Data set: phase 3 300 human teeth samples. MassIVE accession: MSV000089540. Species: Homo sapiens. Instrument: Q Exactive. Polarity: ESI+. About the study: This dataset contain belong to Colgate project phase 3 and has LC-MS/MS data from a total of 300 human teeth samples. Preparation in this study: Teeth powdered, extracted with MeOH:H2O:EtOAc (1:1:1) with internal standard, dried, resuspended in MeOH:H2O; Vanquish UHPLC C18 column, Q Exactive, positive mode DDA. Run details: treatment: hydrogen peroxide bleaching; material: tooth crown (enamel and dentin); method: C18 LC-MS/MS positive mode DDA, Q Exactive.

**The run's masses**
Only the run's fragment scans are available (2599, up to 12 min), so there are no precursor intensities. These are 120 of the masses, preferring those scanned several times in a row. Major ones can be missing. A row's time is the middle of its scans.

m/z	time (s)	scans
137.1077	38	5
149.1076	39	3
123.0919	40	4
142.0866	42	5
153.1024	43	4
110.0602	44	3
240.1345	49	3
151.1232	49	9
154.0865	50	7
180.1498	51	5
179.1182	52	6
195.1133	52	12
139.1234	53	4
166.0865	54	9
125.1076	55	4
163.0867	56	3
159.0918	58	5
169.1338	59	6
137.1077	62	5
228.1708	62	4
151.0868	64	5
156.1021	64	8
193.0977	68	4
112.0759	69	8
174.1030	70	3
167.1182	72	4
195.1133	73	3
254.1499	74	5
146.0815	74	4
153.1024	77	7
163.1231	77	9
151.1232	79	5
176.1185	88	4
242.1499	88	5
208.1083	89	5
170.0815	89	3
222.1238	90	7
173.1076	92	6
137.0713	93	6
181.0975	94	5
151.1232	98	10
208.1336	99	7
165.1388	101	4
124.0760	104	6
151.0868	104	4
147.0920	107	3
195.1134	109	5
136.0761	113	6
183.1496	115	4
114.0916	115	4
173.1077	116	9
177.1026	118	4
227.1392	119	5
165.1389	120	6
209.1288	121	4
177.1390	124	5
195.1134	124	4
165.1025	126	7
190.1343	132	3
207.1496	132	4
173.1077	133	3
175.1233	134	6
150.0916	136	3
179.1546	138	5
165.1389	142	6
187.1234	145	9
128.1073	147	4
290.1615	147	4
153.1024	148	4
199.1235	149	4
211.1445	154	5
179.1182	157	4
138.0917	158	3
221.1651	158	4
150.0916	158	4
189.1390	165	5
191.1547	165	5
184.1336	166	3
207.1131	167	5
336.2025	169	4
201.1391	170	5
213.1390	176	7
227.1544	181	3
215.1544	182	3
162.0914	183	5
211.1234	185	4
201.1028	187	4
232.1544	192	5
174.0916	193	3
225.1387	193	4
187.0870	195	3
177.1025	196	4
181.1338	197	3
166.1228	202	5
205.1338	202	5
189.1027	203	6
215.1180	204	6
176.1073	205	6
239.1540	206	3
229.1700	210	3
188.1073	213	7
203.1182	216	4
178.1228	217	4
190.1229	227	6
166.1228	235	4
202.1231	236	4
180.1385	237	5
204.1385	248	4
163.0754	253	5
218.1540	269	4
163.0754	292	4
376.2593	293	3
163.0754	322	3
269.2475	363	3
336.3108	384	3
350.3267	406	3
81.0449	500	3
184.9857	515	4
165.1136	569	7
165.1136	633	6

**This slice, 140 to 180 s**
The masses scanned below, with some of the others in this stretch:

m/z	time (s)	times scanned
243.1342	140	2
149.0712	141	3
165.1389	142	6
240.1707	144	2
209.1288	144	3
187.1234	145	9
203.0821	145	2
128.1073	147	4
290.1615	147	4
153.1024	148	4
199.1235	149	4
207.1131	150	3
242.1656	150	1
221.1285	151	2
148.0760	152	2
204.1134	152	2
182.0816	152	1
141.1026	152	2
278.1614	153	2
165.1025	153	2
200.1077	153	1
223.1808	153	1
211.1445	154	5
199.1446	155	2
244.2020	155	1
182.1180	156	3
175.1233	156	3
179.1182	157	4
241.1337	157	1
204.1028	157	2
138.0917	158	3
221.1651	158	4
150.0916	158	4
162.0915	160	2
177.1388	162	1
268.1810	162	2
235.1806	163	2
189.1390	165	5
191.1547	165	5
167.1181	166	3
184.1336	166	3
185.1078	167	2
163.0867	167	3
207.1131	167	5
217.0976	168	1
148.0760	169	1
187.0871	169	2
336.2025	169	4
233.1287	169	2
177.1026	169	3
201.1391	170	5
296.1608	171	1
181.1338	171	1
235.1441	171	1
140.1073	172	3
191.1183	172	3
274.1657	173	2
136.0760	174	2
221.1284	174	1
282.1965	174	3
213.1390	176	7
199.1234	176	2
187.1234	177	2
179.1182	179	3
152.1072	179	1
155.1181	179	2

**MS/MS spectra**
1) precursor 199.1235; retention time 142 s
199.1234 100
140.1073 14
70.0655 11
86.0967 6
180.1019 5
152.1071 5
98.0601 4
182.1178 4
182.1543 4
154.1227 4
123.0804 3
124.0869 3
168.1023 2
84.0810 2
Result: Tentative composition C13H15N2+. Another ion of the same compound would help confirm this.

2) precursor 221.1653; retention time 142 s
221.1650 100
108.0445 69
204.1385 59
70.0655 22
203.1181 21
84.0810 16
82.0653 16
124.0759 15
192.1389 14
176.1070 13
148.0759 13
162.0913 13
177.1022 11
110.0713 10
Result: Tentative composition C13H21N2O+.
Annotated peaks:
- m/z 70.0655 C4H8N+
- m/z 82.0653 C5H8N+
- m/z 84.0810 C5H10N+
- m/z 108.0445 C6H6NO+
- m/z 124.0759 C7H10NO+
- m/z 148.0759 C9H10NO+
- m/z 162.0913 C10H12NO+
- m/z 176.1070 C11H14NO+
- m/z 177.1022 C10H13N2O+
- m/z 192.1389 C12H18NO+
- m/z 204.1385 C13H18NO+
- m/z 221.1650 C13H21N2O+ (precursor)

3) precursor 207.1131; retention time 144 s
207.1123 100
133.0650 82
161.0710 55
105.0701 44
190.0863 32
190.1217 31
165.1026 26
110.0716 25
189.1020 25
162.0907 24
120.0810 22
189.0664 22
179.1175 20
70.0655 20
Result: Composition C11H15N2O2+; not identified further.
Annotated peaks:
- m/z 70.0655 C4H8N+
- m/z 105.0701 C8H9+
- m/z 120.0810 C8H10N+
- m/z 133.0650 C9H9O+
- m/z 161.0710 C9H9N2O+
- m/z 165.1026 C9H13N2O+
- m/z 179.1175 C10H15N2O+
- m/z 189.1020 C11H13N2O+
- m/z 190.0863 C11H12NO2+
- m/z 207.1123 C11H15N2O2+ (precursor)

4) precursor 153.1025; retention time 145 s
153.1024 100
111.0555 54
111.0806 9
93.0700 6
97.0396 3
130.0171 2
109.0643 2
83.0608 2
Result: Composition C8H13N2O+; not identified further.
Annotated peaks:
- m/z 83.0608 C4H7N2+
- m/z 93.0700 C7H9+
- m/z 97.0396 C4H5N2O+
- m/z 109.0643 C7H9O+
- m/z 111.0555 C5H7N2O+
- m/z 111.0806 C7H11O+
- m/z 153.1024 C8H13N2O+ (precursor)

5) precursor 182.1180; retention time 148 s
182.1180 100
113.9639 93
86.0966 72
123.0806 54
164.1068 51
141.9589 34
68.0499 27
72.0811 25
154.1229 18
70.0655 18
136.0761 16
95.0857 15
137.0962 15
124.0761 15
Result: Ion C10H16NO2+, likely [M+H]+ of C10H15NO2; structure open.
Annotated peaks:
- m/z 68.0499 C4H6N+
- m/z 70.0655 C4H8N+
- m/z 72.0811 C4H10N+
- m/z 86.0966 C5H12N+
- m/z 95.0857 C7H11+
- m/z 123.0806 C8H11O+
- m/z 124.0761 C7H10NO+
- m/z 136.0761 C8H10NO+
- m/z 137.0962 C9H13O+
- m/z 154.1229 C9H16NO+
- m/z 164.1068 C10H14NO+
- m/z 182.1180 C10H16NO2+ (precursor)

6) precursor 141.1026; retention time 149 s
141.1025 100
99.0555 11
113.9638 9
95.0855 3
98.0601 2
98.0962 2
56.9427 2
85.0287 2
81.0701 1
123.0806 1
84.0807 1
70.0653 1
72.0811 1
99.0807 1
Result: Ion C7H13N2O+, likely [M+H]+ of C7H12N2O; structure open.
Ranked candidates for C7H12N2O [M+H]+:
- 11% 4-methyl-5-propan-2-yl-1,3-dihydroimidazol-2-one, Cc1[nH]c(=O)[nH]c1C(C)C
- 6% 4-methyl-5-propan-2-yl-1,3-oxazol-2-amine, Cc1nc(N)oc1C(C)C
- 6% 3-methyl-4-propan-2-yl-1H-imidazol-2-one, CC(C)c1c[nH]c(=O)n1C
- 77% not listed
Annotated peaks:
- m/z 70.0653 C4H8N+
- m/z 72.0811 C4H10N+
- m/z 81.0701 C6H9+
- m/z 84.0807 C5H10N+
- m/z 98.0601 C5H8NO+
- m/z 98.0962 C6H12N+
- m/z 99.0555 C4H7N2O+
- m/z 99.0807 C6H11O+
- m/z 141.1025 C7H13N2O+ (precursor)

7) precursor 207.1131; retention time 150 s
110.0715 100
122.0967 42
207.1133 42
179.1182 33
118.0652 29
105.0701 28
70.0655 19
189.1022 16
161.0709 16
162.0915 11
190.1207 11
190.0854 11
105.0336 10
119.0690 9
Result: Ion C11H15N2O2+, likely [M+H]+ of C11H14N2O2; structure open.
Annotated peaks:
- m/z 70.0655 C4H8N+
- m/z 105.0336 C7H5O+
- m/z 105.0701 C8H9+
- m/z 118.0652 C8H8N+
- m/z 122.0967 C8H12N+
- m/z 161.0709 C9H9N2O+
- m/z 162.0915 C10H12NO+
- m/z 179.1182 C10H15N2O+
- m/z 189.1022 C11H13N2O+
- m/z 207.1133 C11H15N2O2+ (precursor)

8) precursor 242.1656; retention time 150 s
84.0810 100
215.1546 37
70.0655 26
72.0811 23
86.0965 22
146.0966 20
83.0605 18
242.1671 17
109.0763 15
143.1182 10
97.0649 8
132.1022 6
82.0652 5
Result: Tentative composition C15H20N3+.
Annotated peaks:
- m/z 70.0655 C4H8N+
- m/z 72.0811 C4H10N+
- m/z 82.0652 C5H8N+
- m/z 83.0605 C4H7N2+
- m/z 84.0810 C5H10N+
- m/z 86.0965 C5H12N+
- m/z 109.0763 C6H9N2+
- m/z 146.0966 C10H12N+
- m/z 215.1546 C14H19N2+
- m/z 242.1671 C15H20N3+ (precursor)

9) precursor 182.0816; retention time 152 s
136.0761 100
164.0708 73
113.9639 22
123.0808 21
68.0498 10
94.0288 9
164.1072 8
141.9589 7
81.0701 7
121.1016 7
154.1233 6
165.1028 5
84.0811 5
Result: Ion C9H12NO3+, likely [M+H]+ of C9H11NO3; structure open.
Annotated peaks:
- m/z 68.0498 C4H6N+
- m/z 81.0701 C6H9+
- m/z 84.0811 C5H10N+
- m/z 94.0288 C5H4NO+
- m/z 123.0808 C8H11O+
- m/z 136.0761 C8H10NO+
- m/z 164.0708 C9H10NO2+

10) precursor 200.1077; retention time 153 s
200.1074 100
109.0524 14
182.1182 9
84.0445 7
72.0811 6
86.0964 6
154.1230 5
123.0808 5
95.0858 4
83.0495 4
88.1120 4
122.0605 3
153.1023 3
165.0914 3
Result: Mass differences fit C6H6 to 122.0605. Small ions: 122.0605 C7H8NO+. No confident formula. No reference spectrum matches.

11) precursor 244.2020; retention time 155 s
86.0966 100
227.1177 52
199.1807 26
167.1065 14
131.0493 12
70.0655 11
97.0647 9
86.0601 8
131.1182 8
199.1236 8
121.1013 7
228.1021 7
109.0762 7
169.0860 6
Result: Ion C12H26N3O2+, likely [M+H]+ of C12H25N3O2; structure open. Class: Carboxylic acids and derivatives.
Annotated peaks:
- m/z 70.0655 C4H8N+
- m/z 86.0601 C4H8NO+
- m/z 86.0966 C5H12N+
- m/z 97.0647 C6H9O+
- m/z 109.0762 C6H9N2+
- m/z 121.1013 C9H13+
- m/z 131.0493 C9H7O+
- m/z 131.1182 C6H15N2O+
- m/z 199.1807 C11H23N2O+

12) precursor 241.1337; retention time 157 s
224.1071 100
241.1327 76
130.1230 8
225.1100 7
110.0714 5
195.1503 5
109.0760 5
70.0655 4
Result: Composition C15H17N2O+; not identified further.
Annotated peaks:
- m/z 70.0655 C4H8N+
- m/z 109.0760 C6H9N2+
- m/z 224.1071 C15H14NO+
- m/z 241.1327 C15H17N2O+ (precursor)

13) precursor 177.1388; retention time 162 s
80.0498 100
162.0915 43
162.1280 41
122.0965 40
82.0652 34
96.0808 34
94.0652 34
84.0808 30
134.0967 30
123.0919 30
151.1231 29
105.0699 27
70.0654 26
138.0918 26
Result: Tentative composition C11H17N2+.
Annotated peaks:
- m/z 70.0654 C4H8N+
- m/z 80.0498 C5H6N+
- m/z 82.0652 C5H8N+
- m/z 84.0808 C5H10N+
- m/z 94.0652 C6H8N+
- m/z 96.0808 C6H10N+
- m/z 105.0699 C8H9+
- m/z 122.0965 C8H12N+
- m/z 123.0919 C7H11N2+
- m/z 134.0967 C9H12N+
- m/z 151.1231 C9H15N2+

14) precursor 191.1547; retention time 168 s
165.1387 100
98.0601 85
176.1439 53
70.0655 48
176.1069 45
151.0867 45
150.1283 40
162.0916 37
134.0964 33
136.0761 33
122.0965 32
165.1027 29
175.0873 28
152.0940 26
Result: Tentative composition C12H19N2+. This scan alone may not settle the call. Some main peaks are unassigned, so the spectrum may be mixed.

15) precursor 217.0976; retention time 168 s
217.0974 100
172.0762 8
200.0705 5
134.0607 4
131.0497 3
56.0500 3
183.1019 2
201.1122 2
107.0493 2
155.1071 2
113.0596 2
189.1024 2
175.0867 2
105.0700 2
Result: Composition C12H13N2O2+; not identified further.
Annotated peaks:
- m/z 56.0500 C3H6N+
- m/z 105.0700 C8H9+
- m/z 107.0493 C7H7O+
- m/z 113.0596 C6H9O2+
- m/z 131.0497 C9H7O+
- m/z 134.0607 C8H8NO+
- m/z 172.0762 C11H10NO+
- m/z 175.0867 C10H11N2O+
- m/z 189.1024 C11H13N2O+
- m/z 200.0705 C12H10NO2+
- m/z 217.0974 C12H13N2O2+ (precursor)

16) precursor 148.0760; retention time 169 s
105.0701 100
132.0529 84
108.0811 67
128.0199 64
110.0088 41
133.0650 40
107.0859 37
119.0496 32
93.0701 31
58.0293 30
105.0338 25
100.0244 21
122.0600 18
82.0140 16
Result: Tentative composition C9H10NO+.

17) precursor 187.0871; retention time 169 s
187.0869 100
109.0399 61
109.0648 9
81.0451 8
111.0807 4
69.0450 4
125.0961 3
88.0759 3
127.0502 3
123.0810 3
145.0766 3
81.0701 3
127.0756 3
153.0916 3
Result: Ion C11H11N2O+, likely [M+H]+ of C11H10N2O; structure open.
Annotated peaks:
- m/z 69.0450 C3H5N2+
- m/z 81.0451 C4H5N2+
- m/z 109.0399 C5H5N2O+
- m/z 109.0648 C7H9O+
- m/z 145.0766 C9H9N2+
- m/z 187.0869 C11H11N2O+ (precursor)

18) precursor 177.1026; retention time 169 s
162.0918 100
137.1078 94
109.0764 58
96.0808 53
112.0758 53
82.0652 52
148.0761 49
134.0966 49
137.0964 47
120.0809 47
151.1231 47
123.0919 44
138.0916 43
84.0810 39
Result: Tentative composition C10H13N2O+.
Ranked candidates for C10H14N2O2 [M+H-H2O]+:
- 14% O=C1C2CCCN2C(=O)C2CCCN12
- 86% not listed
Annotated peaks:
- m/z 82.0652 C5H8N+
- m/z 84.0810 C5H10N+
- m/z 96.0808 C6H10N+
- m/z 109.0764 C6H9N2+
- m/z 112.0758 C6H10NO+
- m/z 120.0809 C8H10N+
- m/z 123.0919 C7H11N2+
- m/z 134.0966 C9H12N+
- m/z 137.0964 C9H13O+
- m/z 138.0916 C8H12NO+
- m/z 148.0761 C9H10NO+

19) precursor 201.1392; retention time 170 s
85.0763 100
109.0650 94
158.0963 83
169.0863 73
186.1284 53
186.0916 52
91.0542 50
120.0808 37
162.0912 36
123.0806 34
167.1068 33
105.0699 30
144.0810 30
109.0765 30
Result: Tentative composition C13H17N2+. This scan alone may not settle the call.

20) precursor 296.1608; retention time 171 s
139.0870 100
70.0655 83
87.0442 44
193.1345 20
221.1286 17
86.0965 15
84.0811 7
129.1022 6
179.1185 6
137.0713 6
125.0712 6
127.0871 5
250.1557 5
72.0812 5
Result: Ion C14H22N3O4+, likely [M+H]+ of C14H21N3O4; structure open.
Annotated peaks:
- m/z 70.0655 C4H8N+
- m/z 72.0812 C4H10N+
- m/z 84.0811 C5H10N+
- m/z 86.0965 C5H12N+
- m/z 87.0442 C4H7O2+
- m/z 125.0712 C6H9N2O+
- m/z 127.0871 C6H11N2O+
- m/z 129.1022 C6H13N2O+
- m/z 137.0713 C7H9N2O+
- m/z 139.0870 C7H11N2O+
- m/z 179.1185 C10H15N2O+
- m/z 193.1345 C11H17N2O+
- m/z 221.1286 C12H17N2O2+
- m/z 250.1557 C13H20N3O2+

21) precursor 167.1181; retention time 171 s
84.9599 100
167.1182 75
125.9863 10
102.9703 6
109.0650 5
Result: Composition C9H15N2O+; not identified further.

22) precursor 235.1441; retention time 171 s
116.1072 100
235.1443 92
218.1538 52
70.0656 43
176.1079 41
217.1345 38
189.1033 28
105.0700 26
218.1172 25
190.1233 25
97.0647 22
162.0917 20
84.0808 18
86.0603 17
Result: Composition C13H19N2O2+; not identified further.
Annotated peaks:
- m/z 70.0656 C4H8N+
- m/z 84.0808 C5H10N+
- m/z 86.0603 C4H8NO+
- m/z 97.0647 C6H9O+
- m/z 105.0700 C8H9+
- m/z 116.1072 C6H14NO+
- m/z 162.0917 C10H12NO+
- m/z 176.1079 C11H14NO+
- m/z 189.1033 C11H13N2O+
- m/z 190.1233 C12H16NO+
- m/z 217.1345 C13H17N2O+
- m/z 218.1172 C13H16NO2+
- m/z 235.1443 C13H19N2O2+ (precursor)

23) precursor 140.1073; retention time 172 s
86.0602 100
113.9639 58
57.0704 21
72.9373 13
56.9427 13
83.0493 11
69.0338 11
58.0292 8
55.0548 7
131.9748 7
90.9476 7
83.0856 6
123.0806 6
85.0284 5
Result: Tentative composition C8H14NO+.
Annotated peaks:
- m/z 55.0548 C4H7+
- m/z 57.0704 C4H9+
- m/z 58.0292 C2H4NO+
- m/z 69.0338 C4H5O+
- m/z 83.0493 C5H7O+
- m/z 83.0856 C6H11+
- m/z 86.0602 C4H8NO+
- m/z 123.0806 C8H11O+

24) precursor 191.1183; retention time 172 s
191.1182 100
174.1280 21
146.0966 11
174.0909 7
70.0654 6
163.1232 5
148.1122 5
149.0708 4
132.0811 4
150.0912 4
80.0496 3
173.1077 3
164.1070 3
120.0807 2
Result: Tentative composition C11H15N2O+.
Annotated peaks:
- m/z 70.0654 C4H8N+
- m/z 80.0496 C5H6N+
- m/z 120.0807 C8H10N+
- m/z 132.0811 C9H10N+
- m/z 146.0966 C10H12N+
- m/z 148.1122 C10H14N+
- m/z 149.0708 C8H9N2O+
- m/z 150.0912 C9H12NO+
- m/z 163.1232 C10H15N2+
- m/z 164.1070 C10H14NO+
- m/z 173.1077 C11H13N2+
- m/z 174.0909 C11H12NO+
- m/z 191.1182 C11H15N2O+ (precursor)

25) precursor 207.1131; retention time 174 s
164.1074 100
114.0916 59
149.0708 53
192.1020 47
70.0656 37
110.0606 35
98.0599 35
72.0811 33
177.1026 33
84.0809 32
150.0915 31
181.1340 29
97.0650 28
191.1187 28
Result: Ion C11H15N2O2+, likely [M+H]+ of C11H14N2O2; structure open.
Annotated peaks:
- m/z 70.0656 C4H8N+
- m/z 72.0811 C4H10N+
- m/z 84.0809 C5H10N+
- m/z 97.0650 C6H9O+
- m/z 98.0599 C5H8NO+
- m/z 110.0606 C6H8NO+
- m/z 114.0916 C6H12NO+
- m/z 149.0708 C8H9N2O+
- m/z 150.0915 C9H12NO+
- m/z 164.1074 C10H14NO+
- m/z 177.1026 C10H13N2O+

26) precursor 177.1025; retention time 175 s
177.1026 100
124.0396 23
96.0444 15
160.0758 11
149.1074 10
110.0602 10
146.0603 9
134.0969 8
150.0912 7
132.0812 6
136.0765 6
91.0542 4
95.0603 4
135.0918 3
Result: Composition C10H13N2O+; not identified further.
Annotated peaks:
- m/z 91.0542 C7H7+
- m/z 95.0603 C5H7N2+
- m/z 96.0444 C5H6NO+
- m/z 110.0602 C6H8NO+
- m/z 132.0812 C9H10N+
- m/z 134.0969 C9H12N+
- m/z 135.0918 C8H11N2+
- m/z 136.0765 C8H10NO+
- m/z 146.0603 C9H8NO+
- m/z 149.1074 C9H13N2+
- m/z 150.0912 C9H12NO+
- m/z 160.0758 C10H10NO+
- m/z 177.1026 C10H13N2O+ (precursor)

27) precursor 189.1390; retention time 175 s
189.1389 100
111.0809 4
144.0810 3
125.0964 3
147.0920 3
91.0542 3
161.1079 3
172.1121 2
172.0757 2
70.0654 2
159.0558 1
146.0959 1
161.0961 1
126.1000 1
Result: Tentative composition C12H17N2+. This scan alone may not settle the call.
Annotated peaks:
- m/z 70.0654 C4H8N+
- m/z 91.0542 C7H7+
- m/z 144.0810 C10H10N+
- m/z 146.0959 C10H12N+
- m/z 147.0920 C9H11N2+
- m/z 161.1079 C10H13N2+
- m/z 172.1121 C12H14N+
- m/z 189.1389 C12H17N2+ (precursor)

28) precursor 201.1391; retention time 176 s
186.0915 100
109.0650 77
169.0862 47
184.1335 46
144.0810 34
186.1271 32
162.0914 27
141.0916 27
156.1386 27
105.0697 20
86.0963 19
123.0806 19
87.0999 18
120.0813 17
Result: Tentative composition C13H17N2+. This scan alone may not settle the call. Some main peaks are unassigned, so the spectrum may be mixed.

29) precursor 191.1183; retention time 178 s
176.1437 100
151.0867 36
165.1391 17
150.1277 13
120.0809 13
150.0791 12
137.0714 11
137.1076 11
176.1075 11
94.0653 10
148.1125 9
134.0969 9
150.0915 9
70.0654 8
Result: Tentative composition C11H15N2O+. Some main peaks are unassigned, so the spectrum may be mixed.

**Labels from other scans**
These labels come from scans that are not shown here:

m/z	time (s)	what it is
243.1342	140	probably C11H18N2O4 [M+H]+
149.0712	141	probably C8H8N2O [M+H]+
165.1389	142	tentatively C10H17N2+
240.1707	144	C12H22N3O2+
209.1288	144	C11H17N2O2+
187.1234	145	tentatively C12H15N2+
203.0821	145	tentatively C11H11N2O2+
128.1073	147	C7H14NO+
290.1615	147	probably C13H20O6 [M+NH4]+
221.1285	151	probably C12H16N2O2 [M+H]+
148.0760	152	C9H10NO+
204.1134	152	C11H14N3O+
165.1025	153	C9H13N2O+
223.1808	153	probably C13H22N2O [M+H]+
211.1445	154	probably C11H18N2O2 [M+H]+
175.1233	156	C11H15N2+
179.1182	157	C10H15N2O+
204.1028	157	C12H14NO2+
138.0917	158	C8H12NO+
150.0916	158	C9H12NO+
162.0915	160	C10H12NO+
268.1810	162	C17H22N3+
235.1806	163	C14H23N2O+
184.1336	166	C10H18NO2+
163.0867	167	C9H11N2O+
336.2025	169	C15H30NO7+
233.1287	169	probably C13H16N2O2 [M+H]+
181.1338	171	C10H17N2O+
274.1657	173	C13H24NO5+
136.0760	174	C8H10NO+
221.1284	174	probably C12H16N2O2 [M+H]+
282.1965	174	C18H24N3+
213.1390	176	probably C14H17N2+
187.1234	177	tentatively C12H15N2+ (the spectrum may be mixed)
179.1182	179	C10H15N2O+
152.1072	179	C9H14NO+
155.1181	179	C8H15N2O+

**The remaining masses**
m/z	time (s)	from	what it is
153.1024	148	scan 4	C8H13N2O+
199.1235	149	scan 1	tentatively C13H15N2+
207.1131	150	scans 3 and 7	probably C11H14N2O2 [M+H]+
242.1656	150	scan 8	tentatively C15H20N3+
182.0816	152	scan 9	probably C9H11NO3 [M+H]+
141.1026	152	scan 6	probably C7H12N2O [M+H]+
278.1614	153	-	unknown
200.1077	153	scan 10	unknown
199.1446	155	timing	probably [M+NH4]+ of the molecule that gives 182.1180 (C10H15NO2)
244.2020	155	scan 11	probably C12H25N3O2 [M+H]+
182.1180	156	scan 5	probably C10H15NO2 [M+H]+
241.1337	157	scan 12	C15H17N2O+
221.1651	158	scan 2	tentatively C13H21N2O+
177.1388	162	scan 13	tentatively C11H17N2+
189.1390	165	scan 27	tentatively C12H17N2+
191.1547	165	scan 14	tentatively C12H19N2+ (the spectrum may be mixed)
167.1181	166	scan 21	probably C9H15N2O+
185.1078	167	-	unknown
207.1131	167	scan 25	probably C11H14N2O2 [M+H]+
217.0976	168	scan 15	C12H13N2O2+
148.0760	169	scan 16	tentatively C9H10NO+
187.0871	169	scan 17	probably C11H10N2O [M+H]+
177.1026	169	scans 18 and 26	tentatively C10H13N2O+
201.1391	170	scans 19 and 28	tentatively C13H17N2+
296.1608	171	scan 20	probably C14H21N3O4 [M+H]+
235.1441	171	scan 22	C13H19N2O2+
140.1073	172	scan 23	tentatively C8H14NO+
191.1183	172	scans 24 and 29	tentatively C11H15N2O+
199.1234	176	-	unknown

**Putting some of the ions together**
- At 156 s, 2 masses probably come from one molecule, C10H15NO2: 182.1180 [M+H]+ and 199.1446 [M+NH4]+.